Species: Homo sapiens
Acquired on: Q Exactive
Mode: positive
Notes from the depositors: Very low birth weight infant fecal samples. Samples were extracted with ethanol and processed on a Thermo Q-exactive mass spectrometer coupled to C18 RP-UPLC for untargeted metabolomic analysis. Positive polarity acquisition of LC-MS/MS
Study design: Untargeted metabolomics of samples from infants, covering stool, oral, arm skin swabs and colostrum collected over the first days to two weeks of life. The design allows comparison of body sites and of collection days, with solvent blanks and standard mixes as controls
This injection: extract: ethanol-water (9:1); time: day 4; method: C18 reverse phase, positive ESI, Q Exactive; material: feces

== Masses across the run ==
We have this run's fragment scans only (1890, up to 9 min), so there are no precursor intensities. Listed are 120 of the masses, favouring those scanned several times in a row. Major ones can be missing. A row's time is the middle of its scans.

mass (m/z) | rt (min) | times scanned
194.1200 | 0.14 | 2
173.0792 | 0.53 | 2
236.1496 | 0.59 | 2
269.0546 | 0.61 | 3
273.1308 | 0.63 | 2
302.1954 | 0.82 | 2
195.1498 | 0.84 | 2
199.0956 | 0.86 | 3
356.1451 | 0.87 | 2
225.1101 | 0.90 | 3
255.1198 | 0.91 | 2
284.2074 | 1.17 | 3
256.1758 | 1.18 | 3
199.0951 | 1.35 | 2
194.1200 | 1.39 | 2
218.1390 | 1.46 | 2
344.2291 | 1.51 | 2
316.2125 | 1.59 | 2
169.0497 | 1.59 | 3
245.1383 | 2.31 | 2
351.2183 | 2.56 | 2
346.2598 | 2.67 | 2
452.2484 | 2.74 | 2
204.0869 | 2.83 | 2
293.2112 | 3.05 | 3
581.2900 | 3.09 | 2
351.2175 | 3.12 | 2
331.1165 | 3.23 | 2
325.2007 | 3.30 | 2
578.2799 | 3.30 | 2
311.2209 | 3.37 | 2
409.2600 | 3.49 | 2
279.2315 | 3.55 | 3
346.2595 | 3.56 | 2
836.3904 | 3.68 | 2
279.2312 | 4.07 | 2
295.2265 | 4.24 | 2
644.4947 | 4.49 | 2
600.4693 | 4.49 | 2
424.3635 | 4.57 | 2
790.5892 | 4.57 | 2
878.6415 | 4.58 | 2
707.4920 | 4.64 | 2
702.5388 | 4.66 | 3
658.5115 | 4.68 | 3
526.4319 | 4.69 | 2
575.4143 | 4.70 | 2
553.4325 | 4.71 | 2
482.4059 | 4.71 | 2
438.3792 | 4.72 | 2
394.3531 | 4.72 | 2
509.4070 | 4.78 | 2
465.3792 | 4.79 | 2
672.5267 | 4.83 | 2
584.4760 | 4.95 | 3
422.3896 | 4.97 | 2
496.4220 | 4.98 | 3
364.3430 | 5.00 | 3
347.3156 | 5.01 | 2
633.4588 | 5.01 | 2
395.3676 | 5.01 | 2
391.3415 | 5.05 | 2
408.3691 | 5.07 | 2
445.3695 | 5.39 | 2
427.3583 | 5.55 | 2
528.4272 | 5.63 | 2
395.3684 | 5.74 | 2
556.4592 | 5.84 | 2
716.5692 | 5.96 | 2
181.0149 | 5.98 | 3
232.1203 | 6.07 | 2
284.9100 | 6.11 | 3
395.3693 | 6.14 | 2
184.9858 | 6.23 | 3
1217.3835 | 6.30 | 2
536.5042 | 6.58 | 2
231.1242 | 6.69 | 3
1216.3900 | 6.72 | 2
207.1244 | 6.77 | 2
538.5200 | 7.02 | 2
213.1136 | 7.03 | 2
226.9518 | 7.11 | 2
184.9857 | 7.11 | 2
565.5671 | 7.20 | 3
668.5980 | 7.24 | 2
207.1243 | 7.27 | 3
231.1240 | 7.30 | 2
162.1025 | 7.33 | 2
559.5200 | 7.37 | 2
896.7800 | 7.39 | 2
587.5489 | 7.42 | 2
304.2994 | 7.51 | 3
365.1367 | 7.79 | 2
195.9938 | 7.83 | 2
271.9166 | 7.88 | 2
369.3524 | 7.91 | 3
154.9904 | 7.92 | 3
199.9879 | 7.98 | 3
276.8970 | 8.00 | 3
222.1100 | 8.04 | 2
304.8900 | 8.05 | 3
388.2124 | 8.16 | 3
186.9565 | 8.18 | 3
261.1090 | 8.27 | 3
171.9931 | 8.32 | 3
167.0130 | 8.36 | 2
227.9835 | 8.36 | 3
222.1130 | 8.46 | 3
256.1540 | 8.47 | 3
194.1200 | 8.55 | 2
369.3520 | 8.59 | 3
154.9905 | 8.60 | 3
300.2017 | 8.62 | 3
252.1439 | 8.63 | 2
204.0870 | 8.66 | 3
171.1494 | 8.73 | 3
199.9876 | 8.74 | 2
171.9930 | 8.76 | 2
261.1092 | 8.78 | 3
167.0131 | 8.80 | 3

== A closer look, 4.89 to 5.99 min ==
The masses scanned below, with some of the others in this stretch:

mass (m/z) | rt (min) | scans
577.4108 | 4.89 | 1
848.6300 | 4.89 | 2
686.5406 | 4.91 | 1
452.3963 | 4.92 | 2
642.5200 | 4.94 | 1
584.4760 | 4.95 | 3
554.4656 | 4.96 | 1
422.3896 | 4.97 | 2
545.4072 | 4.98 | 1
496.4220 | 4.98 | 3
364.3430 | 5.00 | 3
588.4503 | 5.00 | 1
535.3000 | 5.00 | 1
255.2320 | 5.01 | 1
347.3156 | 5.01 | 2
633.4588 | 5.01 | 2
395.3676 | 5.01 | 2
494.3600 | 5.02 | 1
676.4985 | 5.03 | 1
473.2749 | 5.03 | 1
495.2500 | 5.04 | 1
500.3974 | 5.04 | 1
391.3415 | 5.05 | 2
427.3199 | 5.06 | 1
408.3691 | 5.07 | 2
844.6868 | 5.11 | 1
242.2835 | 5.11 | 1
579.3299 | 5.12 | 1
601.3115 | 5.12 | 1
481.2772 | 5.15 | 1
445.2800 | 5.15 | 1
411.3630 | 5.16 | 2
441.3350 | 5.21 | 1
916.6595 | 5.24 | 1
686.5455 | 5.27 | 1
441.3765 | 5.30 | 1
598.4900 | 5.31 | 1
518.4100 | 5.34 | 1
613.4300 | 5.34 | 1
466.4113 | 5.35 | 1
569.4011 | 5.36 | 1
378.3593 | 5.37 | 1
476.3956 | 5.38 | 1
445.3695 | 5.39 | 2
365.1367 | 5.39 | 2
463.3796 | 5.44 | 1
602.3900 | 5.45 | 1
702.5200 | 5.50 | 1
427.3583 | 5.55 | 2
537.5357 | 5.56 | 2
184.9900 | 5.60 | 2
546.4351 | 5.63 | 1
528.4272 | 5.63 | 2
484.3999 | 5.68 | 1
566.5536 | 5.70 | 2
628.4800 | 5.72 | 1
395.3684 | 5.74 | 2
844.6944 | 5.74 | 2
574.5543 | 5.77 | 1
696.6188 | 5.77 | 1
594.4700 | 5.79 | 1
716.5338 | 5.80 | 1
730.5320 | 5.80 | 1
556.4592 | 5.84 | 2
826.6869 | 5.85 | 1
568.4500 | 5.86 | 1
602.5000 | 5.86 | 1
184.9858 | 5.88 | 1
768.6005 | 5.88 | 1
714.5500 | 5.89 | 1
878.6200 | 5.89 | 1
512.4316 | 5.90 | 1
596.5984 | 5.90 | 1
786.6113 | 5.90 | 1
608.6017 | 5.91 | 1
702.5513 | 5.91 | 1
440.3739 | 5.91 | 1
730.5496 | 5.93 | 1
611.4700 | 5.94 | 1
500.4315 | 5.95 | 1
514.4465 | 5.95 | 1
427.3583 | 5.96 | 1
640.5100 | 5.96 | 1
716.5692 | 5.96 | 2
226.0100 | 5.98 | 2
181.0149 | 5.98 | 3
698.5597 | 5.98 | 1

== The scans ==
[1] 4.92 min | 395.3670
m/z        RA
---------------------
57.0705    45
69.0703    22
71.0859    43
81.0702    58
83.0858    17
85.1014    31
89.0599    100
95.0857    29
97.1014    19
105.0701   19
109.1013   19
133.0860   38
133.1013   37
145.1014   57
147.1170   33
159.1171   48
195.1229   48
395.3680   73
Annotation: Fragments: 159.1171 C12H15+, 145.1014 C11H13+, 81.0702 C6H9+. Ion C29H47+, likely [M+H-2H2O]+ of C29H50O2; structure open. Class: Steroids and steroid derivatives.

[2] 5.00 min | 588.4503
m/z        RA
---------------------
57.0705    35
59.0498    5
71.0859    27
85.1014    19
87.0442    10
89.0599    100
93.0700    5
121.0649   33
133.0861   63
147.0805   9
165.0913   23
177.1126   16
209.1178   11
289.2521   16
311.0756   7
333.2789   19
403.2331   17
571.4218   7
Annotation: Tentatively CCCCCCCCCCCCc1ccc(OCCOCCOCCOCCOCCOCCOCCO)cc1 or a related isomer (C32H58O8, [M+NH4]+).
Possible structures for C32H58O8 [M+NH4]+ (probability):
9% CCCCCCCCCCCCc1ccc(OCCOCCOCCOCCOCCOCCOCCO)cc1
3% CCCCCCCCCCC(C)c1ccc(OCCOCCOCCOCCOCCOCCOCCO)cc1 (in silico)
88% none of these

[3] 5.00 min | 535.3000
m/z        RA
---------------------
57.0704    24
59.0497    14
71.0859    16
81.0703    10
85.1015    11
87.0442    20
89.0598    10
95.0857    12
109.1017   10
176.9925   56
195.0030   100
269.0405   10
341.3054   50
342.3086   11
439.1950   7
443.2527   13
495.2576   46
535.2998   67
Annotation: Fragment formulas: 195.0030 C3H9NaO6P+, 176.9925 C3H7NaO5P+. Probably LPG 18:0, C24H49O9P, as [M+Na]+.

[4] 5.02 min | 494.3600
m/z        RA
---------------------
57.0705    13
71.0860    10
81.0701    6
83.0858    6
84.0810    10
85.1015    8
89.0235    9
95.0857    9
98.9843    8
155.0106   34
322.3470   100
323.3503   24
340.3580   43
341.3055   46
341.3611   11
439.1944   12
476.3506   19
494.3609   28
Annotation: Precursor loses H2O to 476.3506. Tentative composition C30H49NNaO3+. This ion alone may not settle the call.

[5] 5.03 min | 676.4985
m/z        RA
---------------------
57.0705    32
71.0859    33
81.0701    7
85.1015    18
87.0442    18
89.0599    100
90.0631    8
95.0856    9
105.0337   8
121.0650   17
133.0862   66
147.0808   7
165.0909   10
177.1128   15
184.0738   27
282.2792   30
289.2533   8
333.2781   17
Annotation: Assigned product ions: 282.2792 C18H36NO+, 71.0859 C5H11+, 57.0705 C4H9+. The ion is C36H70NO10+. Class: Phenol ethers.

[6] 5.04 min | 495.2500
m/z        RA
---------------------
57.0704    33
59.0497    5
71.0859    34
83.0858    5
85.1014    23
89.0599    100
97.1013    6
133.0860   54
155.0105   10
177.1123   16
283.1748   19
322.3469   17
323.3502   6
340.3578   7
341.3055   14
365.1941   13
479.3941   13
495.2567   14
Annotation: By mass alone: 97.1013 C7H13+, 89.0599 C4H9O2+, 85.1014 C6H13+, 71.0859 C5H11+, 57.0704 C4H9+. No confident formula. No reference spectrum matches.

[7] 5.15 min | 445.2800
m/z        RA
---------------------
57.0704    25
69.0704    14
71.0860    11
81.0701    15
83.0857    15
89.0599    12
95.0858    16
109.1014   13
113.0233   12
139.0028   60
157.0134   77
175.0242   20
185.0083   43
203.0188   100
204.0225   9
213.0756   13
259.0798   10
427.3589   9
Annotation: Fragments: 203.0188 C7H7O7+, 157.0134 C6H5O5+. Ion C23H41O8+, likely [M+H]+ of C23H40O8; structure open. Class: Carboxylic acids and derivatives.
Possible structures for C23H40O8 [M+H]+ (probability):
13% tetrabutyl propane-1,2,2,3-tetracarboxylate, CCCCOC(=O)CC(CC(=O)OCCCC)(C(=O)OCCCC)C(=O)OCCCC
12% tetrabutyl propane-1,1,2,3-tetracarboxylate, CCCCOC(=O)CC(C(=O)OCCCC)C(C(=O)OCCCC)C(=O)OCCCC
75% none of these

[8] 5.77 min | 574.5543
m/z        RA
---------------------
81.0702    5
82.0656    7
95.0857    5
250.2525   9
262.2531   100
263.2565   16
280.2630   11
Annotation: Assigned ions: 280.2630 C18H34NO+, 262.2531 C18H32N+, 250.2525 C17H32N+, 95.0857 C7H11+, 82.0656 C5H8N+, 81.0702 C6H9+. Probably Cer 38:2;O2, C38H73NO3, as [M+H-H2O]+.

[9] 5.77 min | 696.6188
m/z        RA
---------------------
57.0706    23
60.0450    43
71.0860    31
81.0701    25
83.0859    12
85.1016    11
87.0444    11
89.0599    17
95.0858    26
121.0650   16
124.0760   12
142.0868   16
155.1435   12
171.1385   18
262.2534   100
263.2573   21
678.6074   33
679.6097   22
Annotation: Precursor loses H2O to 678.6074. By mass alone: 95.0858 C7H11+, 81.0701 C6H9+, 71.0860 C5H11+, 60.0450 C2H6NO+, 57.0706 C4H9+. No confident formula. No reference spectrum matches.

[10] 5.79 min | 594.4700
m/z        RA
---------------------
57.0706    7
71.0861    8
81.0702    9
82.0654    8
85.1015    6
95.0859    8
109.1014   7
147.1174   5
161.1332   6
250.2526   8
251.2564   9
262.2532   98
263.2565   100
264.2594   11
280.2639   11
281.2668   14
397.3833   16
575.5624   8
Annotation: The ion is C35H64NO6+. This scan alone may not settle the call. Some main peaks are unassigned, so the spectrum may be mixed.

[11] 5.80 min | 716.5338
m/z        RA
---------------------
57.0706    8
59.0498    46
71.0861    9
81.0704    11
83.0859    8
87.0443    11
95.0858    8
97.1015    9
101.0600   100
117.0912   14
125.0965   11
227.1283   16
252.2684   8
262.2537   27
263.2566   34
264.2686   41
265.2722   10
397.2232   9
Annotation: Tentative composition C39H74NO10+. This scan alone may not settle the call.

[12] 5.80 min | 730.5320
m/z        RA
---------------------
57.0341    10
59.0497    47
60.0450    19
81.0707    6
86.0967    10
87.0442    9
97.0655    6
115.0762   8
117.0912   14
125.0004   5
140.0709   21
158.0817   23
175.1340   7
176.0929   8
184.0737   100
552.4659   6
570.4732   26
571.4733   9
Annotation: By mass alone: 158.0817 C7H12NO3+, 140.0709 C7H10NO2+, 117.0912 C6H13O2+, 60.0450 C2H6NO+, 59.0497 C3H7O+. Tentative formulas, best first: C40H78NO6P2+, score 0.16. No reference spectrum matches.

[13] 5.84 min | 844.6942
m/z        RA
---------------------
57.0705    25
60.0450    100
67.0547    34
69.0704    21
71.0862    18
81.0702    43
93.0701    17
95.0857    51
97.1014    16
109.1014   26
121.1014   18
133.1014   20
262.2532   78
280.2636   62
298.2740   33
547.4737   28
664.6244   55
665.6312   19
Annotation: A weak lead: HexCer 42:1;O4, C48H93NO10, [M+H]+.

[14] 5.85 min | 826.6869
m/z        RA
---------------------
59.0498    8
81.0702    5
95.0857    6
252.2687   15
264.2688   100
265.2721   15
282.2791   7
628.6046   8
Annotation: By mass alone: 95.0857 C7H11+, 81.0702 C6H9+, 59.0498 C3H7O+. No confident formula. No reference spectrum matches.

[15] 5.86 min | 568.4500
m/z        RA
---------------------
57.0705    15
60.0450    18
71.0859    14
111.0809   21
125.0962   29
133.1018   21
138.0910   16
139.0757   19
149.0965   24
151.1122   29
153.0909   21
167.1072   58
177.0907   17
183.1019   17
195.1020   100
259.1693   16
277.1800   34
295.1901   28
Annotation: By mass alone: 151.1122 C10H15O+, 149.0965 C10H13O+, 133.1018 C10H13+, 111.0809 C7H11O+, 60.0450 C2H6NO+. Tentative formulas, best first: C33H63NO4P+, score 0.18. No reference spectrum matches.

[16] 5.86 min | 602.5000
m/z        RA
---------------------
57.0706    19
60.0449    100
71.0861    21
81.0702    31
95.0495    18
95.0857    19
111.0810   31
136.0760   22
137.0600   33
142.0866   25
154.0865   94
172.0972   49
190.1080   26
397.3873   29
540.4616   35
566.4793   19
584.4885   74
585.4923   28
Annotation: Fragments: 584.4885 C34H66NO6+, 172.0972 C8H14NO3+, 154.0865 C8H12NO2+, 60.0449 C2H6NO+. Tentative composition C34H68NO7+.

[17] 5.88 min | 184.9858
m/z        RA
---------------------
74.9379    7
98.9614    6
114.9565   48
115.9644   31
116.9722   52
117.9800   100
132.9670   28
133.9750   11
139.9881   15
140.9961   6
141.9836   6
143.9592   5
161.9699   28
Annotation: Likely inorganic or metal-containing ion.

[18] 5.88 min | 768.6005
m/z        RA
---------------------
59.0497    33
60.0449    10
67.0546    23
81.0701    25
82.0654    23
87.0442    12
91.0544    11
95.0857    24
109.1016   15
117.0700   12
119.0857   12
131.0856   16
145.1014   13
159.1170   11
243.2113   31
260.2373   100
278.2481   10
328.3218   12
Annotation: Peaks explained: 260.2373 C18H30N+, 59.0497 C3H7O+. A weak lead: HexCer 38:3;O3, C44H81NO9, [M+H]+.

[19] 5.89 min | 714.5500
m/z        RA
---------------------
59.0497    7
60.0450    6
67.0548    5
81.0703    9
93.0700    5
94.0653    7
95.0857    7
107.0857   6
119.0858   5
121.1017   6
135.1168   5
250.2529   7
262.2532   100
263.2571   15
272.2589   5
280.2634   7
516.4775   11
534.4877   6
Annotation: Assigned product ions: 516.4775 C34H62NO2+, 262.2532 C18H32N+, 250.2529 C17H32N+, 95.0857 C7H11+, 94.0653 C6H8N+, 81.0703 C6H9+. A weak lead: HexCer 34:2;O3, C40H75NO9, [M+H]+.

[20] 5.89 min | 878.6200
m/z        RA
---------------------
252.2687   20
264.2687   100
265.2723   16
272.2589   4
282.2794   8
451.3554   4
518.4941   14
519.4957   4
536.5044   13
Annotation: Peaks explained: 518.4941 C34H64NO2+, 264.2687 C18H34N+, 252.2687 C17H34N+. A weak lead: Hex2Cer 34:1;O3, C46H87NO14, [M+H]+.

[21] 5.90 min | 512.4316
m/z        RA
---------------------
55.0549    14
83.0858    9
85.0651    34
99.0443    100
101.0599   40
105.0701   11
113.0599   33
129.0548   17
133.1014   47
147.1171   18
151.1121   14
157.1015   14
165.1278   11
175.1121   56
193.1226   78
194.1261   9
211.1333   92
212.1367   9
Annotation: Fragment formulas: 211.1333 C12H19O3+, 193.1226 C12H17O2+, 175.1121 C12H15O+, 133.1014 C10H13+, 101.0599 C5H9O2+, 99.0443 C5H7O2+. Ion C30H58NO5+, likely [M+NH4]+ of C30H54O5; structure open.

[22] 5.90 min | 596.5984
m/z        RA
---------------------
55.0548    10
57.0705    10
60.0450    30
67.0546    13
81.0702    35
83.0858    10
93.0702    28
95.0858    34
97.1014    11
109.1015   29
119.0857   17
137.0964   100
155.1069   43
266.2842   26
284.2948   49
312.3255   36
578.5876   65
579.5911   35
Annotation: Precursor loses H2O to 578.5876. Assigned product ions: 578.5876 C38H76NO2+, 284.2948 C18H38NO+, 137.0964 C9H13O+. A weak lead: Cer 38:0;O2, C38H77NO3, [M+H]+.

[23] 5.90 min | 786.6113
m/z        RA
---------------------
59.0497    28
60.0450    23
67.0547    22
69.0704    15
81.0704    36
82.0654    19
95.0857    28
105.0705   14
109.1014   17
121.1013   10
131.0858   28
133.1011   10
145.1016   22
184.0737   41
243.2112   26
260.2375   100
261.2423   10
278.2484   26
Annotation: By mass alone: 131.0858 C10H11+, 95.0857 C7H11+, 81.0704 C6H9+, 60.0450 C2H6NO+, 59.0497 C3H7O+. No confident formula. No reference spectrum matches.

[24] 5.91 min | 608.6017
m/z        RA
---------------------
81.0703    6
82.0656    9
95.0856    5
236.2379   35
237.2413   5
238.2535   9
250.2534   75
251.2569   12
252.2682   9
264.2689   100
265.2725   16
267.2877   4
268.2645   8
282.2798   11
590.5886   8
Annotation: Assigned product ions: 264.2689 C18H34N+, 250.2534 C17H32N+, 236.2379 C16H30N+. Ion C39H78NO3+, likely [M+H]+ of C39H77NO3; structure open. Class: Sphingolipids.

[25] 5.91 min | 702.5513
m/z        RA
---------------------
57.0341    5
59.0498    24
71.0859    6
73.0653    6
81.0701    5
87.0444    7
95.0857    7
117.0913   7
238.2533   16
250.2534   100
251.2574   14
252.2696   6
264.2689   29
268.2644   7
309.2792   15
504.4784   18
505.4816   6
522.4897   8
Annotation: Fragments: 264.2689 C18H34N+, 250.2534 C17H32N+. Ion C39H76NO9+, likely [M+H]+ of C39H75NO9; structure open.

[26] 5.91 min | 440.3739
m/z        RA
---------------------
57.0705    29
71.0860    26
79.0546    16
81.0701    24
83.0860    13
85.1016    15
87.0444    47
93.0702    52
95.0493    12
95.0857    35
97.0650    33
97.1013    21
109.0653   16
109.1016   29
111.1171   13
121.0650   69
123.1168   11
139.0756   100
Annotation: The ion is best explained as C26H50NO4+.

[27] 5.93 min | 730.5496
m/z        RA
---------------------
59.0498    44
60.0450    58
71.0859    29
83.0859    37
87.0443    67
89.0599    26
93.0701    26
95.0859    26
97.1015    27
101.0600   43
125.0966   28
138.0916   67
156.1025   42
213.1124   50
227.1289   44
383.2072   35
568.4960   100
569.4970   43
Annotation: Precursor loses C6H10O5 to 568.4960. By mass alone: 138.0916 C8H12NO+, 101.0600 C5H9O2+, 87.0443 C4H7O2+, 60.0450 C2H6NO+, 59.0498 C3H7O+. Tentative formulas, best first: C40H76NO10+, score 0.31. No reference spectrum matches.

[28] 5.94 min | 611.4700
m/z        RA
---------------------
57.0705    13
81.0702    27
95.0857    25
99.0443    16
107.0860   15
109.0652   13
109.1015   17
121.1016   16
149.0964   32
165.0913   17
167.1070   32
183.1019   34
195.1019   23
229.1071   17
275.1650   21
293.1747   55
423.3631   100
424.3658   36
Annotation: By mass alone: 149.0964 C10H13O+, 109.1015 C8H13+, 99.0443 C5H7O2+, 95.0857 C7H11+, 81.0702 C6H9+. No confident formula. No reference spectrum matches.

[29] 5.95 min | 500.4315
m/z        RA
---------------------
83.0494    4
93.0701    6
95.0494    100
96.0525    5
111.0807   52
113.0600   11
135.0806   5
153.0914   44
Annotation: Formula only (level 4): ion C29H58NO5+; adduct uncertain.

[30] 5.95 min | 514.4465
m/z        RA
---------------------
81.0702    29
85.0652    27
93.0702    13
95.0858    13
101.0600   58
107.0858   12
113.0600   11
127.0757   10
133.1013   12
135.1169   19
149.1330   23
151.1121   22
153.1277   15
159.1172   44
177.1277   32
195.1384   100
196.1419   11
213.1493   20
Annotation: By mass alone: 159.1172 C12H15+, 149.1330 C11H17+, 101.0600 C5H9O2+, 85.0652 C5H9O+, 81.0702 C6H9+. Tentative formulas, best first: C30H60NO5+, score 0.89. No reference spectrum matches.

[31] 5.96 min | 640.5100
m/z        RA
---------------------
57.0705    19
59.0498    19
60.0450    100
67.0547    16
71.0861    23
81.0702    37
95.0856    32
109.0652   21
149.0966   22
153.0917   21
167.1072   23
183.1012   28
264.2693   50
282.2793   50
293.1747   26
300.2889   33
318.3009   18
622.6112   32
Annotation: By mass alone: 149.0966 C10H13O+, 95.0856 C7H11+, 81.0702 C6H9+, 71.0861 C5H11+, 60.0450 C2H6NO+. No confident formula. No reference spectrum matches.

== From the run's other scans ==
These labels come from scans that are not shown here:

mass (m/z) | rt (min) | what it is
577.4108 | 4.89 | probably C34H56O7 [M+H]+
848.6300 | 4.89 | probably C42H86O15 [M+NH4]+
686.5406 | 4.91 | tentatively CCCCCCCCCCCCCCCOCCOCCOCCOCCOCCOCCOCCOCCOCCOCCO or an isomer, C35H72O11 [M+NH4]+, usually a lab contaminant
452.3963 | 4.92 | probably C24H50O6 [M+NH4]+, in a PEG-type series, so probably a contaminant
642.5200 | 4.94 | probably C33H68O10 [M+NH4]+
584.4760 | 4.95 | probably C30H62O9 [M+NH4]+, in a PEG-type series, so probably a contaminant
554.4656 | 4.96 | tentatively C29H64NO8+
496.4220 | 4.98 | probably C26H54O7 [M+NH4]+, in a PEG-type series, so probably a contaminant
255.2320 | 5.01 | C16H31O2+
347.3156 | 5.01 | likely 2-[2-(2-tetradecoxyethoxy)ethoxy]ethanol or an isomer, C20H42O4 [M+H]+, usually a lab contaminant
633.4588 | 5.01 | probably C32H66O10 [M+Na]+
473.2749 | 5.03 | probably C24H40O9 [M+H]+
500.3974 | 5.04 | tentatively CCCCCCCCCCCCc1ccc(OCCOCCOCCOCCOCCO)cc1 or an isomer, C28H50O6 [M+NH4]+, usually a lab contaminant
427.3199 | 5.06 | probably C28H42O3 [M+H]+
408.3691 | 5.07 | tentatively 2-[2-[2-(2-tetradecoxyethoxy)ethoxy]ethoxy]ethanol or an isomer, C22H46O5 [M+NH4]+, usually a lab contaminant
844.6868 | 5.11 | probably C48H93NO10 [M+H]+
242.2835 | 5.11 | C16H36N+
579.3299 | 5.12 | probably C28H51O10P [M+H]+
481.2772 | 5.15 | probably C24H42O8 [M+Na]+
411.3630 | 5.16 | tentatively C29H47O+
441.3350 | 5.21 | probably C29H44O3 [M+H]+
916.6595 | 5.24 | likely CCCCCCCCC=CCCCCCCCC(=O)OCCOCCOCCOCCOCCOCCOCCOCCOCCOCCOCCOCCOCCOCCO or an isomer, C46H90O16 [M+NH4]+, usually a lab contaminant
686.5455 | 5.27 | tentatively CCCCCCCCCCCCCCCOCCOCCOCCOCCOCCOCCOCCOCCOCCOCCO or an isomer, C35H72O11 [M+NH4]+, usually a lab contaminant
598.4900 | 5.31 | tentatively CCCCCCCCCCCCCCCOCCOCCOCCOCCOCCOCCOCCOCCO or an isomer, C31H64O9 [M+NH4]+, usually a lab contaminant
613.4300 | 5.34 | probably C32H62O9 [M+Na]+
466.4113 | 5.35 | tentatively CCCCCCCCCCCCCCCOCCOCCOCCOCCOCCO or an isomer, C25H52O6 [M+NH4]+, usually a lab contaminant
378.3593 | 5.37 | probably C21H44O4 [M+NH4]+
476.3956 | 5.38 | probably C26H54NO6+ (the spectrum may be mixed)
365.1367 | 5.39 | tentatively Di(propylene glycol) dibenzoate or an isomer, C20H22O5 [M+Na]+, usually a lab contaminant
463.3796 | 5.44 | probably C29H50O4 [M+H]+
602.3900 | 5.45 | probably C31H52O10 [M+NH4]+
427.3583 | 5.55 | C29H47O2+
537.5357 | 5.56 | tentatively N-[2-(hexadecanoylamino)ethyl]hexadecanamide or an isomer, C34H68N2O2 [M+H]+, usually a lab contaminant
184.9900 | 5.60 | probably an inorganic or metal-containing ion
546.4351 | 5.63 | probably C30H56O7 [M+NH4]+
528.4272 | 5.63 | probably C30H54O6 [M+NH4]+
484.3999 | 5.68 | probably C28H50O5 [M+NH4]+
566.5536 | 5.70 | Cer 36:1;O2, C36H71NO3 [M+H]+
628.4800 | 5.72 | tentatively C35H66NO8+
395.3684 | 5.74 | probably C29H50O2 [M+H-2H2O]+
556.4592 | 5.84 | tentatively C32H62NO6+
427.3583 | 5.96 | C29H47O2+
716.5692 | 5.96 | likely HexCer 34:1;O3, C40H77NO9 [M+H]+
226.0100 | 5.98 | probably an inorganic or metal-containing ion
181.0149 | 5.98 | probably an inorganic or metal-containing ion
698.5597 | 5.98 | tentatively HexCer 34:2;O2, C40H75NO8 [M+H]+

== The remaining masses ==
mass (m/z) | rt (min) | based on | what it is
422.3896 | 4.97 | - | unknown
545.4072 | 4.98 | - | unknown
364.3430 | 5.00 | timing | probably [M+NH4]+ of the molecule that gives 347.3156 (likely 2-[2-(2-tetradecoxyethoxy)ethoxy]ethanol or an isomer), usually a lab contaminant
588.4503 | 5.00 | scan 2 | tentatively CCCCCCCCCCCCc1ccc(OCCOCCOCCOCCOCCOCCOCCO)cc1 or an isomer, C32H58O8 [M+NH4]+, usually a lab contaminant
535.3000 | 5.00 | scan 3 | likely LPG 18:0, C24H49O9P [M+Na]+
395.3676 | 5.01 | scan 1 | probably C29H50O2 [M+H-2H2O]+
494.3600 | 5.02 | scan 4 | tentatively C30H49NNaO3+
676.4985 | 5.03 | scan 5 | C36H70NO10+
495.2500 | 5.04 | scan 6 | unknown
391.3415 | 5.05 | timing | probably [M+H]+ of the molecule that gives 408.3691 (C22H46O5), usually a lab contaminant
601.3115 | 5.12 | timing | probably [M+Na]+ of the molecule that gives 579.3299 (C28H51O10P)
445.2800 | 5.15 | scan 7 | probably C23H40O8 [M+H]+
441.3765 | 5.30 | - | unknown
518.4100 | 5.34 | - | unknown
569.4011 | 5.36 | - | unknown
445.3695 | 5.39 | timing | probably [M+H-H2O]+ of the molecule that gives 463.3796 (C29H50O4)
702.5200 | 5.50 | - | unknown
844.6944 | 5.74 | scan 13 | tentatively HexCer 42:1;O4, C48H93NO10 [M+H]+
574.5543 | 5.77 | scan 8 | likely Cer 38:2;O2, C38H73NO3 [M+H-H2O]+
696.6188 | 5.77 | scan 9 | unknown
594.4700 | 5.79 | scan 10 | probably C35H64NO6+ (the spectrum may be mixed)
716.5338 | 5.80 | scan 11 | tentatively C39H74NO10+
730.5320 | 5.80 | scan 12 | unknown
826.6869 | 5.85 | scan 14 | unknown
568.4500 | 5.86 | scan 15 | unknown
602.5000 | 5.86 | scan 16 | tentatively C34H68NO7+
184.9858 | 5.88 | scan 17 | probably an inorganic or metal-containing ion
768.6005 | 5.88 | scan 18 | tentatively HexCer 38:3;O3, C44H81NO9 [M+H]+
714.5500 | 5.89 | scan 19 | tentatively HexCer 34:2;O3, C40H75NO9 [M+H]+
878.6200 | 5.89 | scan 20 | tentatively Hex2Cer 34:1;O3, C46H87NO14 [M+H]+
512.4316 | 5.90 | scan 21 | probably C30H54O5 [M+NH4]+
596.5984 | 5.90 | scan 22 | tentatively Cer 38:0;O2, C38H77NO3 [M+H]+
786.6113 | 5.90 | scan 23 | unknown
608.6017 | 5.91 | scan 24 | probably C39H77NO3 [M+H]+
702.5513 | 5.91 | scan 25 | probably C39H75NO9 [M+H]+
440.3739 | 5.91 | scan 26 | C26H50NO4+
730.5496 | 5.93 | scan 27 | unknown
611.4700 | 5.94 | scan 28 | unknown
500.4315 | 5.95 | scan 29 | C29H58NO5+
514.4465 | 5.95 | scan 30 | unknown
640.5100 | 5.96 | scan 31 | unknown

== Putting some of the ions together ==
- At 5.01 min, 2 masses probably come from one molecule, likely 2-[2-(2-tetradecoxyethoxy)ethoxy]ethanol or an isomer (C20H42O4), usually a lab contaminant: 347.3156 [M+H]+ and 364.3430 [M+NH4]+.
- At 5.07 min, 2 masses probably come from one molecule, tentatively 2-[2-[2-(2-tetradecoxyethoxy)ethoxy]ethoxy]ethanol or an isomer (C22H46O5), usually a lab contaminant: 408.3691 [M+NH4]+ and 391.3415 [M+H]+.
- At 5.12 min, 2 masses probably come from one molecule, C28H51O10P: 579.3299 [M+H]+ and 601.3115 [M+Na]+.
- At 5.44 min, 2 masses probably come from one molecule, C29H50O4: 463.3796 [M+H]+ and 445.3695 [M+H-H2O]+.